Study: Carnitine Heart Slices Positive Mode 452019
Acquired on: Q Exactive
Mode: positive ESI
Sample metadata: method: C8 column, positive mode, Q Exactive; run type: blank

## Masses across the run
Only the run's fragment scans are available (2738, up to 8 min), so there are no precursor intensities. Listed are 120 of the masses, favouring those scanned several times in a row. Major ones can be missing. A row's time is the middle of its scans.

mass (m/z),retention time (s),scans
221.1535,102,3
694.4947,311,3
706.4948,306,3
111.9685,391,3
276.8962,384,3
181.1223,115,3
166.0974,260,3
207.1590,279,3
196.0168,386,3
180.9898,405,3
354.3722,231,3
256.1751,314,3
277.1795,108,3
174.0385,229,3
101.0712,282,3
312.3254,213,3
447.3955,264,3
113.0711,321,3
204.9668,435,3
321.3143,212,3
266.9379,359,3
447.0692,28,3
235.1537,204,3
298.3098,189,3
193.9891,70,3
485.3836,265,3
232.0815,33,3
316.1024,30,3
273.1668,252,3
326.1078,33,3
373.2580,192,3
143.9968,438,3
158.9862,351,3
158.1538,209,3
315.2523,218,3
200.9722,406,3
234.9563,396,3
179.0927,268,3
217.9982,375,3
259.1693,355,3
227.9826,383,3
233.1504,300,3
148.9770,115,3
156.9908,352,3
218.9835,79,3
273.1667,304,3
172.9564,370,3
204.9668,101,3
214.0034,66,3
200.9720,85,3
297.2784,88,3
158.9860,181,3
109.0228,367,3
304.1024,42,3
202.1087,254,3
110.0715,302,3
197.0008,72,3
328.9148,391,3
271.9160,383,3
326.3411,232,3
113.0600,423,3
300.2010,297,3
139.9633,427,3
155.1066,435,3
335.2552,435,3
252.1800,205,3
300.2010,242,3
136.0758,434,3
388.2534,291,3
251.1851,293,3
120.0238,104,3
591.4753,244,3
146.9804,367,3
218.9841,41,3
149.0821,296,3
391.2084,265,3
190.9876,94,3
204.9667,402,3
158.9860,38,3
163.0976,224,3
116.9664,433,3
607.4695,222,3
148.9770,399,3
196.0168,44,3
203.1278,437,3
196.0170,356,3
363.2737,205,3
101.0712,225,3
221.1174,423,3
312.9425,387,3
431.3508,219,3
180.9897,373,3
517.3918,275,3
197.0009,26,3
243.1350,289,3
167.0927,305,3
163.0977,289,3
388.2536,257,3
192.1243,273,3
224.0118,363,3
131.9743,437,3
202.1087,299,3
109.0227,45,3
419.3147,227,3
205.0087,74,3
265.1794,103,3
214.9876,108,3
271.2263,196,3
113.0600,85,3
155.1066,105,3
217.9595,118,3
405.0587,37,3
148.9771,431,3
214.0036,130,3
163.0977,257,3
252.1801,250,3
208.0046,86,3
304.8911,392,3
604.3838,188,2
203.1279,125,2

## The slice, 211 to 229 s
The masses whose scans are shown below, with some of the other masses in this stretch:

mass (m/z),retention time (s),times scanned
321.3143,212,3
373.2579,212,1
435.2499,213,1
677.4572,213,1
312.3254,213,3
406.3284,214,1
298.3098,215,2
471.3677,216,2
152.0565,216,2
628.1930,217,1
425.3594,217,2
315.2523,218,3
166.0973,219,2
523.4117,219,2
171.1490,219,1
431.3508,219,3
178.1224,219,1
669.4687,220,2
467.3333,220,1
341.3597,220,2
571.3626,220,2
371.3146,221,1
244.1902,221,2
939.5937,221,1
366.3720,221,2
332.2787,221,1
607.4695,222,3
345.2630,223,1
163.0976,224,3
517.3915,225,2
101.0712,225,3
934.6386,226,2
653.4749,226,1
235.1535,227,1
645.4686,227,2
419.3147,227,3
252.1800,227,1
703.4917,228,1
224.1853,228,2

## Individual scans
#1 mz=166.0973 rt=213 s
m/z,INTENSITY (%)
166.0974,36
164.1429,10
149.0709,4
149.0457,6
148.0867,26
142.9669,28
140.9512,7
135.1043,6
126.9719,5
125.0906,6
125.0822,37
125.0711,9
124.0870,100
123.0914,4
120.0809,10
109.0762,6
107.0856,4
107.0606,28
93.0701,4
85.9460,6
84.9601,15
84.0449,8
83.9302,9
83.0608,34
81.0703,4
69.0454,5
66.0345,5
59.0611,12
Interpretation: Ion C8H12N3O+, likely [M+H]+ of C8H11N3O; structure open.
Assigned peaks: 166.0974: precursor; 149.0709: C8H9N2O+ (NH3 lost); 148.0867: C8H10N3+ (H2O lost); 125.0711: C6H9N2O+ (C2H3N lost); 124.0870: C6H10N3+ (C2H2O lost); 123.0914: C7H11N2+ (HNCO lost); 109.0762: C6H9N2+ (C2H3NO lost); 107.0606: C6H7N2+ (C2H5NO lost); 93.0701: C7H9+ (CH3N3O lost); 84.0449: C4H6NO+ (C4H6N2 lost); 83.0608: C4H7N2+ (C4H5NO lost); 81.0703: C6H9+ (C2H3N3O lost); 69.0454: C3H5N2+ (C5H7NO lost); 66.0345: C4H4N+ (C4H8N2O lost); 59.0611: C2H7N2+ (C6H5NO lost)
Possible structures for C8H11N3O [M+H]+ (probability): N-(2,5-dimethylpyrimidin-4-yl)acetamide, CC(=O)Nc1nc(C)ncc1C (in silico) (0.09); CC(=O)Nc1cnc(C)nc1C (in silico) (0.04); CC(=O)Nc1nc(C)cnc1C (in silico) (0.04); not listed (0.83)

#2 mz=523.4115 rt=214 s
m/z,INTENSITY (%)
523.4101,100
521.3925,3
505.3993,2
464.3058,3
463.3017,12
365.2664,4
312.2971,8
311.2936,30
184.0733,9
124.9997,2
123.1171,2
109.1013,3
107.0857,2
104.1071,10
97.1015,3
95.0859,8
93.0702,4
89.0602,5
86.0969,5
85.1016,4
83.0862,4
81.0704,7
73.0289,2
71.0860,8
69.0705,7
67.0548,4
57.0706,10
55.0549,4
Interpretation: By mass alone: 123.1171 C9H15+, 109.1013 C8H13+, 107.0857 C8H11+, 104.1071 C5H14NO+, 97.1015 C7H13+, 95.0859 C7H11+, 93.0702 C7H9+, 89.0602 C4H9O2+, 86.0969 C5H12N+, 85.1016 C6H13+, 83.0862 C6H11+, 81.0704 C6H9+, 73.0289 C3H5O2+, 71.0860 C5H11+, 69.0705 C5H9+, 67.0548 C5H7+, 57.0706 C4H9+, 55.0549 C4H7+.

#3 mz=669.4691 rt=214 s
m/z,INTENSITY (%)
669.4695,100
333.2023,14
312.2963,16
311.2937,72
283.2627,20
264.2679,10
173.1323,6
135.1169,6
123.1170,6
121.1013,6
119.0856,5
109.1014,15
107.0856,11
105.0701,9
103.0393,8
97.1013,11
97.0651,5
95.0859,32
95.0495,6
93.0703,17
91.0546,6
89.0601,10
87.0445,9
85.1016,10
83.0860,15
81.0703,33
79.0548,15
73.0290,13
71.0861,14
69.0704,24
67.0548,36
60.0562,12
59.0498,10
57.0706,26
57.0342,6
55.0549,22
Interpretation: Ranked ion formulas (unconfirmed): C41H65O7+ 0.08. By mass alone: 173.1323 C13H17+, 135.1169 C10H15+, 123.1170 C9H15+, 121.1013 C9H13+, 119.0856 C9H11+, 109.1014 C8H13+, 107.0856 C8H11+, 105.0701 C8H9+, 103.0393 C4H7O3+, 97.1013 C7H13+, 97.0651 C6H9O+, 95.0859 C7H11+, 95.0495 C6H7O+, 93.0703 C7H9+, 91.0546 C7H7+, 89.0601 C4H9O2+, 87.0445 C4H7O2+, 85.1016 C6H13+, 83.0860 C6H11+, 81.0703 C6H9+, 79.0548 C6H7+, 73.0290 C3H5O2+, 71.0861 C5H11+, 69.0704 C5H9+, 67.0548 C5H7+, 59.0498 C3H7O+, 57.0706 C4H9+, 57.0342 C3H5O+, 55.0549 C4H7+.

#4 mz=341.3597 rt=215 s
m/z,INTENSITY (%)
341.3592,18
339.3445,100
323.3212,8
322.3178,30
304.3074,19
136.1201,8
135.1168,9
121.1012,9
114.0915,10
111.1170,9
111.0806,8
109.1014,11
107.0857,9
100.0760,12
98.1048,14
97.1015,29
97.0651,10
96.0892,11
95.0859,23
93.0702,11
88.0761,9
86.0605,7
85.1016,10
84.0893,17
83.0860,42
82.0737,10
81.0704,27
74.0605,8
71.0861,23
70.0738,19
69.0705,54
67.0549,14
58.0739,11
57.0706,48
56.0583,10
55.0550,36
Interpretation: By mass alone: 135.1168 C10H15+, 121.1012 C9H13+, 114.0915 C6H12NO+, 111.1170 C8H15+, 111.0806 C7H11O+, 109.1014 C8H13+, 107.0857 C8H11+, 100.0760 C5H10NO+, 97.1015 C7H13+, 97.0651 C6H9O+, 95.0859 C7H11+, 93.0702 C7H9+, 88.0761 C4H10NO+, 86.0605 C4H8NO+, 85.1016 C6H13+, 83.0860 C6H11+, 81.0704 C6H9+, 74.0605 C3H8NO+, 71.0861 C5H11+, 69.0705 C5H9+, 67.0549 C5H7+, 57.0706 C4H9+, 55.0550 C4H7+.

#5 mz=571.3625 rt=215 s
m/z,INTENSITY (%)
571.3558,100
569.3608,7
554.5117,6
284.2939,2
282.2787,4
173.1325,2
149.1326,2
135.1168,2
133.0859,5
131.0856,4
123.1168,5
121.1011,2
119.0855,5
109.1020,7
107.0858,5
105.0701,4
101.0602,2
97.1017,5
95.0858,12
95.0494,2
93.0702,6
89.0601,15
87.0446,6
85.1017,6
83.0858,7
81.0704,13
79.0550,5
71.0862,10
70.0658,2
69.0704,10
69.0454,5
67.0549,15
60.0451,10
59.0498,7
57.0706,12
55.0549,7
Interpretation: By mass alone: 173.1325 C13H17+, 149.1326 C11H17+, 135.1168 C10H15+, 133.0859 C6H13O3+, 131.0856 C10H11+, 123.1168 C9H15+, 121.1011 C9H13+, 119.0855 C9H11+, 107.0858 C8H11+, 105.0701 C8H9+, 101.0602 C5H9O2+, 97.1017 C7H13+, 95.0858 C7H11+, 95.0494 C6H7O+, 93.0702 C7H9+, 89.0601 C4H9O2+, 87.0446 C4H7O2+, 85.1017 C6H13+, 83.0858 C6H11+, 81.0704 C6H9+, 79.0550 C6H7+, 71.0862 C5H11+, 70.0658 C4H8N+, 69.0704 C5H9+, 69.0454 C3H5N2+, 67.0549 C5H7+, 60.0451 C2H6NO+, 59.0498 C3H7O+, 57.0706 C4H9+, 55.0549 C4H7+.

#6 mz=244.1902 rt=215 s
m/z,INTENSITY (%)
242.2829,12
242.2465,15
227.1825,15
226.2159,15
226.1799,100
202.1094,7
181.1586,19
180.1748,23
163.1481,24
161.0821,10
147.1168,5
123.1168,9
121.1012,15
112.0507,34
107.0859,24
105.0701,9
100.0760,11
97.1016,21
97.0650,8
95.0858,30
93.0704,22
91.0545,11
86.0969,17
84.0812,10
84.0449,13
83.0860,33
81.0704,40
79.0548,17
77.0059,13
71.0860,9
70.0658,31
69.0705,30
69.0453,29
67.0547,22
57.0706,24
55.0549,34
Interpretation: Ion C13H26NO3+, likely [M+H]+ of C13H25NO3; structure open.
Assigned peaks: 226.1799: C13H24NO2+ (H2O lost); 181.1586: C12H21O+ (CH5NO2 lost); 180.1748: C12H22N+ (CH2O2 + H2O lost); 163.1481: C12H19+; 147.1168: C11H15+; 123.1168: C9H15+ (C4H11NO3 lost); 121.1012: C9H13+; 107.0859: C8H11+; 105.0701: C8H9+; 100.0760: C5H10NO+ (C8H16O2 lost); 97.1016: C7H13+ (C6H13NO3 lost); 97.0650: C6H9O+ (C7H17NO2 lost); 95.0858: C7H11+ (C6H15NO3 lost); 93.0704: C7H9+; 91.0545: C7H7+; 86.0969: C5H12N+ (C8H14O3 lost); 84.0812: C5H10N+ (C8H16O3 lost); 84.0449: C4H6NO+ (C9H20O2 lost); 83.0860: C6H11+ (C7H15NO3 lost); 81.0704: C6H9+ (C7H17NO3 lost); 79.0548: C6H7+; 71.0860: C5H11+ (C8H15NO3 lost); 70.0658: C4H8N+ (C9H18O3 lost); 69.0705: C5H9+ (C8H17NO3 lost); 67.0547: C5H7+ (C8H19NO3 lost); 57.0706: C4H9+ (C9H17NO3 lost); 55.0549: C4H7+ (C9H19NO3 lost)
Possible structures for C13H25NO3 [M+H]+ (probability): 13-amino-13-oxotridecanoic acid, NC(=O)CCCCCCCCCCCC(=O)O (in silico) (0.10); not listed (0.90)

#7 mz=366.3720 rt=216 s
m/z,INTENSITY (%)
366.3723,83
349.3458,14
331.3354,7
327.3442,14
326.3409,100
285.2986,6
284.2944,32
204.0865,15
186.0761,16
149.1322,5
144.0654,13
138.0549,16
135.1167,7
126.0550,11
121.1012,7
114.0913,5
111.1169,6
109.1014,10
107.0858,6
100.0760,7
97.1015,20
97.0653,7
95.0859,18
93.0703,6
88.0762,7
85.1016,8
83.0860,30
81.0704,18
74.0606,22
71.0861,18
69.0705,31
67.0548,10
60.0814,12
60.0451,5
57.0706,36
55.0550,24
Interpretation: Ion C24H48NO+, likely [M+H]+ of C24H47NO; structure open.
Assigned peaks: 366.3723: precursor; 349.3458: C24H45O+ (NH3 lost); 331.3354: C24H43+ (H2O + NH3 lost); 326.3409: C21H44NO+ (C3H4 lost); 284.2944: C18H38NO+ (C6H10 lost); 149.1322: C11H17+; 135.1167: C10H15+; 121.1012: C9H13+; 114.0913: C6H12NO+; 111.1169: C8H15+; 109.1014: C8H13+; 107.0858: C8H11+; 100.0760: C5H10NO+; 97.1015: C7H13+; 97.0653: C6H9O+; 95.0859: C7H11+; 93.0703: C7H9+; 88.0762: C4H10NO+; 85.1016: C6H13+; 83.0860: C6H11+; 81.0704: C6H9+; 74.0606: C3H8NO+; 71.0861: C5H11+; 69.0705: C5H9+; 67.0548: C5H7+; 60.0814: C3H10N+; 60.0451: C2H6NO+; 57.0706: C4H9+; 55.0550: C4H7+

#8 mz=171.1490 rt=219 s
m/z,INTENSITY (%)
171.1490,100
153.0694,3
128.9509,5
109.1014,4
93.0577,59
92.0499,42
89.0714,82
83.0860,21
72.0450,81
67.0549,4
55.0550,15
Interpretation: Ion C9H19N2O+, likely [M+H]+ of C9H18N2O; structure open.
Assigned peaks: 171.1490: precursor; 109.1014: C8H13+ (CH6N2O lost); 93.0577: C6H7N+•; 92.0499: C6H6N+; 89.0714: C3H9N2O+ (C6H10 lost); 83.0860: C6H11+ (C3H8N2O lost); 72.0450: C3H6NO+ (C6H13N lost); 67.0549: C5H7+ (C4H12N2O lost); 55.0550: C4H7+ (C5H12N2O lost)
Possible structures for C9H18N2O [M+H]+ (probability): 3-Cyclohexyl-1,1-dimethylurea, CN(C)C(=O)NC1CCCCC1 (0.36); not listed (0.64)

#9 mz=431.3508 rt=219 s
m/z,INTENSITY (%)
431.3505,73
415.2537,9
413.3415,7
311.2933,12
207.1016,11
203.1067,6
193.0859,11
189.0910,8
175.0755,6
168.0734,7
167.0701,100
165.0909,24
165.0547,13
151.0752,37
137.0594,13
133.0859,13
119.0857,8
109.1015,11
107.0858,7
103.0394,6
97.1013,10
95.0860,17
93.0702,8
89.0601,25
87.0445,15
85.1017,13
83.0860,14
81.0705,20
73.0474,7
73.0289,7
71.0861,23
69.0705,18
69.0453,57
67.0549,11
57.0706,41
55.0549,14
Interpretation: Best ion formula, uncertain: C28H47O3+.
Assigned peaks: 431.3505: precursor; 413.3415: C28H45O2+ (H2O lost); 207.1016: C12H15O3+; 203.1067: C13H15O2+; 193.0859: C11H13O3+; 189.0910: C12H13O2+; 175.0755: C11H11O2+; 167.0701: C9H11O3+; 165.0909: C10H13O2+; 165.0547: C9H9O3+; 151.0752: C9H11O2+; 137.0594: C8H9O2+; 119.0857: C9H11+; 109.1015: C8H13+; 107.0858: C8H11+; 103.0394: C4H7O3+; 97.1013: C7H13+; 95.0860: C7H11+; 93.0702: C7H9+; 87.0445: C4H7O2+; 85.1017: C6H13+; 83.0860: C6H11+; 81.0705: C6H9+; 73.0289: C3H5O2+; 71.0861: C5H11+; 69.0705: C5H9+; 67.0549: C5H7+; 57.0706: C4H9+; 55.0549: C4H7+
Possible structures for C28H46O3 [M+H]+ (probability): CC(=CCC1=C(O)C(C)=C(C)C(=O)C1=O)CCCC(C)CCCC(C)CCCC(C)C (0.09); CC1=C(C)C2=C(CCC(C)(CCCC(C)CCCC(C)CCCC(C)C)O2)C(=O)C1=O (0.07); COC1=C(CC=C(C)CCCC(C)CCCC(C)CCCC(C)C)C(=O)C(C)=CC1=O (0.04); Cc1c(O)cc2c(c1C)OC(C)(CCCC(C)CCCC(C)CCCC(C)C)CC2=O (0.03); not listed (0.77)

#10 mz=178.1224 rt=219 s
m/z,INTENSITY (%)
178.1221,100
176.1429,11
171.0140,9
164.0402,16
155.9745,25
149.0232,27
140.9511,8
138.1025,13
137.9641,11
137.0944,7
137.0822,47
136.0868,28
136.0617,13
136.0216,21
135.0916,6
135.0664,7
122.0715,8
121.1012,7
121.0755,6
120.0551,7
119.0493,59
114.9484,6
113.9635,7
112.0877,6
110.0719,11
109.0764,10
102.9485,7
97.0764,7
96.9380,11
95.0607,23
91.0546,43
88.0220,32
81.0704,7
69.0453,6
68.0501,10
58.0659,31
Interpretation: Ion C11H16NO+, likely [M+H]+ of C11H15NO; structure open.

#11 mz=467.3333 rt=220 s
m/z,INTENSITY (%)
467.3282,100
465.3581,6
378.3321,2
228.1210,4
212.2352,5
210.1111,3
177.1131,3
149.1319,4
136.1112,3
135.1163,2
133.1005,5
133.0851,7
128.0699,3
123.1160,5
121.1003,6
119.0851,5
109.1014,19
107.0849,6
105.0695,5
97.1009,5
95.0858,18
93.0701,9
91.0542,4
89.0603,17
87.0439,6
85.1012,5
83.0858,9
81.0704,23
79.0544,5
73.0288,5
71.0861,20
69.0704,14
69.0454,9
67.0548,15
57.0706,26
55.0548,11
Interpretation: By mass alone: 135.1163 C10H15+, 119.0851 C9H11+, 109.1014 C8H13+, 105.0695 C8H9+, 97.1009 C7H13+, 95.0858 C7H11+, 93.0701 C7H9+, 91.0542 C7H7+, 89.0603 C4H9O2+, 87.0439 C4H7O2+, 85.1012 C6H13+, 83.0858 C6H11+, 81.0704 C6H9+, 79.0544 C6H7+, 73.0288 C3H5O2+, 71.0861 C5H11+, 69.0704 C5H9+, 69.0454 C3H5N2+, 67.0548 C5H7+, 57.0706 C4H9+, 55.0548 C4H7+.

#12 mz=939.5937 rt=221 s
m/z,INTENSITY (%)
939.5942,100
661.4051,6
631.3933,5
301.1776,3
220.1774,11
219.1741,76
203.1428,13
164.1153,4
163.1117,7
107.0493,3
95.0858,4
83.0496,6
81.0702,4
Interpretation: Tentatively CC(C)(C)c1cc(CCC(=O)OCC(CO)(COC(=O)CCc2cc(C(C)(C)C)c(O)c(C(C)(C)C)c2)COC(=O)CCc2cc(C(C)(C)C)c(O)c(C(C)(C)C)c2)cc(C(C)(C)C)c1O (C56H84O10, [M+Na]+).
Assigned peaks: 939.5942: precursor; 301.1776: C17H26NaO3+; 219.1741: C15H23O+; 203.1428: C14H19O+; 163.1117: C11H15O+; 107.0493: C7H7O+; 95.0858: C7H11+; 83.0496: C5H7O+; 81.0702: C6H9+
Possible structures for C56H84O10 [M+Na]+ (probability): CC(C)(C)c1cc(CCC(=O)OCC(CO)(COC(=O)CCc2cc(C(C)(C)C)c(O)c(C(C)(C)C)c2)COC(=O)CCc2cc(C(C)(C)C)c(O)c(C(C)(C)C)c2)cc(C(C)(C)C)c1O (0.64); not listed (0.36)

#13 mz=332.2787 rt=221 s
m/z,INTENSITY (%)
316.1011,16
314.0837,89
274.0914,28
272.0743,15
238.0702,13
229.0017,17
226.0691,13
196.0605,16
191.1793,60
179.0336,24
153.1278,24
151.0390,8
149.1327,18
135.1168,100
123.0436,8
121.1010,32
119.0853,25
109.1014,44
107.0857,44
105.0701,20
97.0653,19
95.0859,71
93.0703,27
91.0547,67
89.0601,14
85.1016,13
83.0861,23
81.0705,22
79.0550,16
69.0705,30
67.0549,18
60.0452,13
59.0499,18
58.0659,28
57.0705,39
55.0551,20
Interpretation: Ion formula C18H38NO4+; adduct and structure open.
Assigned peaks: 153.1278: C10H17O+; 149.1327: C11H17+; 135.1168: C10H15+; 123.0436: C7H7O2+; 121.1010: C9H13+; 119.0853: C9H11+; 109.1014: C8H13+; 107.0857: C8H11+; 105.0701: C8H9+; 97.0653: C6H9O+; 95.0859: C7H11+; 93.0703: C7H9+; 91.0547: C7H7+; 85.1016: C6H13+; 83.0861: C6H11+; 81.0705: C6H9+; 79.0550: C6H7+; 69.0705: C5H9+; 67.0549: C5H7+; 59.0499: C3H7O+; 57.0705: C4H9+; 55.0551: C4H7+

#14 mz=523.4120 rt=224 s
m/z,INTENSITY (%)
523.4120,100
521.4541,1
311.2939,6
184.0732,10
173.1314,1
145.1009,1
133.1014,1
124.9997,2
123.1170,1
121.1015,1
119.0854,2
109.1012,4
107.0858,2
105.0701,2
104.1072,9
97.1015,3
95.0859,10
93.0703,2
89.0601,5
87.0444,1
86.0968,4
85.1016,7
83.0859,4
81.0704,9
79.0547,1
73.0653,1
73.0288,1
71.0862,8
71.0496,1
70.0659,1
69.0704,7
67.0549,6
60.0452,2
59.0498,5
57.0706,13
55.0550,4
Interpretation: By mass alone: 145.1009 C11H13+, 133.1014 C10H13+, 123.1170 C9H15+, 121.1015 C9H13+, 119.0854 C9H11+, 109.1012 C8H13+, 107.0858 C8H11+, 105.0701 C8H9+, 104.1072 C5H14NO+, 97.1015 C7H13+, 95.0859 C7H11+, 93.0703 C7H9+, 89.0601 C4H9O2+, 87.0444 C4H7O2+, 86.0968 C5H12N+, 85.1016 C6H13+, 83.0859 C6H11+, 81.0704 C6H9+, 79.0547 C6H7+, 73.0653 C4H9O+, 73.0288 C3H5O2+, 71.0862 C5H11+, 71.0496 C4H7O+, 70.0659 C4H8N+, 69.0704 C5H9+, 67.0549 C5H7+, 59.0498 C3H7O+, 57.0706 C4H9+.

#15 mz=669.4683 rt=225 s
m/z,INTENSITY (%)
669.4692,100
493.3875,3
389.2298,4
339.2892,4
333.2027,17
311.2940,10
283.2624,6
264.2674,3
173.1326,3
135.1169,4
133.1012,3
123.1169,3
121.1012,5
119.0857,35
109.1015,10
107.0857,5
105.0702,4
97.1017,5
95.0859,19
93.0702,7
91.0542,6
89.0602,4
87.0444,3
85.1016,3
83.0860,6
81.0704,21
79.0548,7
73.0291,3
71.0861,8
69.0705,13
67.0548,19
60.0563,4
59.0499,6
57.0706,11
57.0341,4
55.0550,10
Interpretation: Best ion formula, uncertain: C39H66NaO7+.
Assigned peaks: 669.4692: precursor; 389.2298: C21H34NaO5+; 339.2892: C21H39O3+; 333.2027: C18H30NaO4+; 311.2940: C20H39O2+; 283.2624: C18H35O2+; 173.1326: C13H17+; 135.1169: C10H15+; 133.1012: C10H13+; 123.1169: C9H15+; 121.1012: C9H13+; 119.0857: C9H11+; 109.1015: C8H13+; 107.0857: C8H11+; 105.0702: C8H9+; 97.1017: C7H13+; 95.0859: C7H11+; 93.0702: C7H9+; 91.0542: C7H7+; 87.0444: C4H7O2+; 85.1016: C6H13+; 83.0860: C6H11+; 81.0704: C6H9+; 79.0548: C6H7+; 73.0291: C3H5O2+; 71.0861: C5H11+; 69.0705: C5H9+; 67.0548: C5H7+; 59.0499: C3H7O+; 57.0706: C4H9+; 57.0341: C3H5O+; 55.0550: C4H7+

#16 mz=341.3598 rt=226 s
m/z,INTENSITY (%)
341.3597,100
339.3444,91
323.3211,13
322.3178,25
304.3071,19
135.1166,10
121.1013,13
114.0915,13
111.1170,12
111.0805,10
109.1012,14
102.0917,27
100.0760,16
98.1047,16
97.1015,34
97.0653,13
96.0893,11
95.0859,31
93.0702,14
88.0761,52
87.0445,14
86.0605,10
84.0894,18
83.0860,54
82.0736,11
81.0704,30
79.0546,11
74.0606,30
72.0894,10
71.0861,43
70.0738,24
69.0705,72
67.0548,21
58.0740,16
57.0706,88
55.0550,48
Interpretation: By mass alone: 135.1166 C10H15+, 121.1013 C9H13+, 114.0915 C6H12NO+, 111.1170 C8H15+, 111.0805 C7H11O+, 109.1012 C8H13+, 102.0917 C5H12NO+, 100.0760 C5H10NO+, 97.1015 C7H13+, 97.0653 C6H9O+, 95.0859 C7H11+, 93.0702 C7H9+, 88.0761 C4H10NO+, 87.0445 C4H7O2+, 86.0605 C4H8NO+, 83.0860 C6H11+, 81.0704 C6H9+, 79.0546 C6H7+, 74.0606 C3H8NO+, 71.0861 C5H11+, 69.0705 C5H9+, 67.0548 C5H7+, 57.0706 C4H9+.

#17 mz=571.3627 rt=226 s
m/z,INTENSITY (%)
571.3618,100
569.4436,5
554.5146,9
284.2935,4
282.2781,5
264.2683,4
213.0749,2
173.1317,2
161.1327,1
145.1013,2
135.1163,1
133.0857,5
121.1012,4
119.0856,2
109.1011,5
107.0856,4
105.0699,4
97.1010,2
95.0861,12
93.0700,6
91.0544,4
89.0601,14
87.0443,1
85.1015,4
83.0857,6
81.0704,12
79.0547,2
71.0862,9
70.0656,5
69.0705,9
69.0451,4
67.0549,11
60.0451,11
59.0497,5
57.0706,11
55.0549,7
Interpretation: By mass alone: 161.1327 C12H17+, 145.1013 C11H13+, 121.1012 C9H13+, 119.0856 C9H11+, 109.1011 C8H13+, 107.0856 C8H11+, 105.0699 C8H9+, 97.1010 C7H13+, 95.0861 C7H11+, 93.0700 C7H9+, 91.0544 C7H7+, 89.0601 C4H9O2+, 87.0443 C4H7O2+, 85.1015 C6H13+, 83.0857 C6H11+, 81.0704 C6H9+, 79.0547 C6H7+, 71.0862 C5H11+, 70.0656 C4H8N+, 69.0705 C5H9+, 69.0451 C3H5N2+, 67.0549 C5H7+, 60.0451 C2H6NO+, 59.0497 C3H7O+, 57.0706 C4H9+, 55.0549 C4H7+.

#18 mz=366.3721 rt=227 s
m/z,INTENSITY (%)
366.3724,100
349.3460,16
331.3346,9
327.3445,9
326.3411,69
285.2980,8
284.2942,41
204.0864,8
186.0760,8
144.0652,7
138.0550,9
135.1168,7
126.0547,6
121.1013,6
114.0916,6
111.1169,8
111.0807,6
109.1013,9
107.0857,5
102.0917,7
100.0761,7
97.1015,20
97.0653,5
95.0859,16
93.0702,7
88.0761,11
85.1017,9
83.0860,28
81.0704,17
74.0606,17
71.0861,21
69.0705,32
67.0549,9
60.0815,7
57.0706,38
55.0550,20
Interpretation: Ion C24H48NO+, likely [M+H]+ of C24H47NO; structure open. Class: Fatty Acyls.
Assigned peaks: 366.3724: precursor; 349.3460: C24H45O+ (NH3 lost); 326.3411: C21H44NO+ (C3H4 lost); 284.2942: C18H38NO+ (C6H10 lost); 135.1168: C10H15+; 121.1013: C9H13+; 114.0916: C6H12NO+; 111.1169: C8H15+; 111.0807: C7H11O+; 109.1013: C8H13+; 107.0857: C8H11+; 102.0917: C5H12NO+; 100.0761: C5H10NO+; 97.1015: C7H13+; 97.0653: C6H9O+; 95.0859: C7H11+; 93.0702: C7H9+; 88.0761: C4H10NO+; 85.1017: C6H13+; 83.0860: C6H11+; 81.0704: C6H9+; 74.0606: C3H8NO+; 71.0861: C5H11+; 69.0705: C5H9+; 67.0549: C5H7+; 60.0815: C3H10N+; 57.0706: C4H9+; 55.0550: C4H7+

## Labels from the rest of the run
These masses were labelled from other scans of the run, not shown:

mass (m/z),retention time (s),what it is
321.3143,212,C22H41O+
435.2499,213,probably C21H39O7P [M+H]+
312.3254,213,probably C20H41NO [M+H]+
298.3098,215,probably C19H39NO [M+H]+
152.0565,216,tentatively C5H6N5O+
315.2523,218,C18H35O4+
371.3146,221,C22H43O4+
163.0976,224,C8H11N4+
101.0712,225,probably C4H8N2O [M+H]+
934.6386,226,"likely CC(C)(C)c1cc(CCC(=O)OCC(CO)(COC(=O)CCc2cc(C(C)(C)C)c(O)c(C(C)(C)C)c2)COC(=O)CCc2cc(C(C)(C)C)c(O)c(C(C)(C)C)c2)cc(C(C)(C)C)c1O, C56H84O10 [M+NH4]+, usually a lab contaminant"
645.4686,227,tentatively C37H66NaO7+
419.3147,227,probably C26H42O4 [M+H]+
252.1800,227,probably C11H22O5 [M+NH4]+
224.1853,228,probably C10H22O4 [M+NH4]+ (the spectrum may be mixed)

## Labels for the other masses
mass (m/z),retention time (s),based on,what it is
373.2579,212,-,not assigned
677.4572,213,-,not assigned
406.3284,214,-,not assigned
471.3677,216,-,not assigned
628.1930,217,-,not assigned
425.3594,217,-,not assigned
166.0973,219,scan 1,probably C8H11N3O [M+H]+
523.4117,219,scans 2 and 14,not assigned
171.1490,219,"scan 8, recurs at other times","probably C9H18N2O [M+H]+ (perhaps background, or a peak's tail)"
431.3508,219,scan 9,tentatively C28H47O3+
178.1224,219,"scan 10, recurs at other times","probably C11H15NO [M+H]+ (perhaps background, or a peak's tail)"
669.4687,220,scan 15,tentatively C39H66NaO7+
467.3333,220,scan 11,not assigned
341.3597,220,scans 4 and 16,not assigned
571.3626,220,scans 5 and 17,not assigned
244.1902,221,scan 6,probably C13H25NO3 [M+H]+
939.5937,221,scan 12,"tentatively CC(C)(C)c1cc(CCC(=O)OCC(CO)(COC(=O)CCc2cc(C(C)(C)C)c(O)c(C(C)(C)C)c2)COC(=O)CCc2cc(C(C)(C)C)c(O)c(C(C)(C)C)c2)cc(C(C)(C)C)c1O, C56H84O10 [M+Na]+, usually a lab contaminant"
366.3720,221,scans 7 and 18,probably C24H47NO [M+H]+
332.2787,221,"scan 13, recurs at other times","C18H38NO4+ (perhaps background, or a peak's tail)"
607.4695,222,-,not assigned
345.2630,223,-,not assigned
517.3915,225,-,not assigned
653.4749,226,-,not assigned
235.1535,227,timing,probably [M+H]+ of the molecule that gives 252.1800 (C11H22O5)
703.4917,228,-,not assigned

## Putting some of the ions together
- At 227 s, 2 masses probably come from one molecule, C11H22O5: 252.1800 [M+NH4]+ and 235.1535 [M+H]+.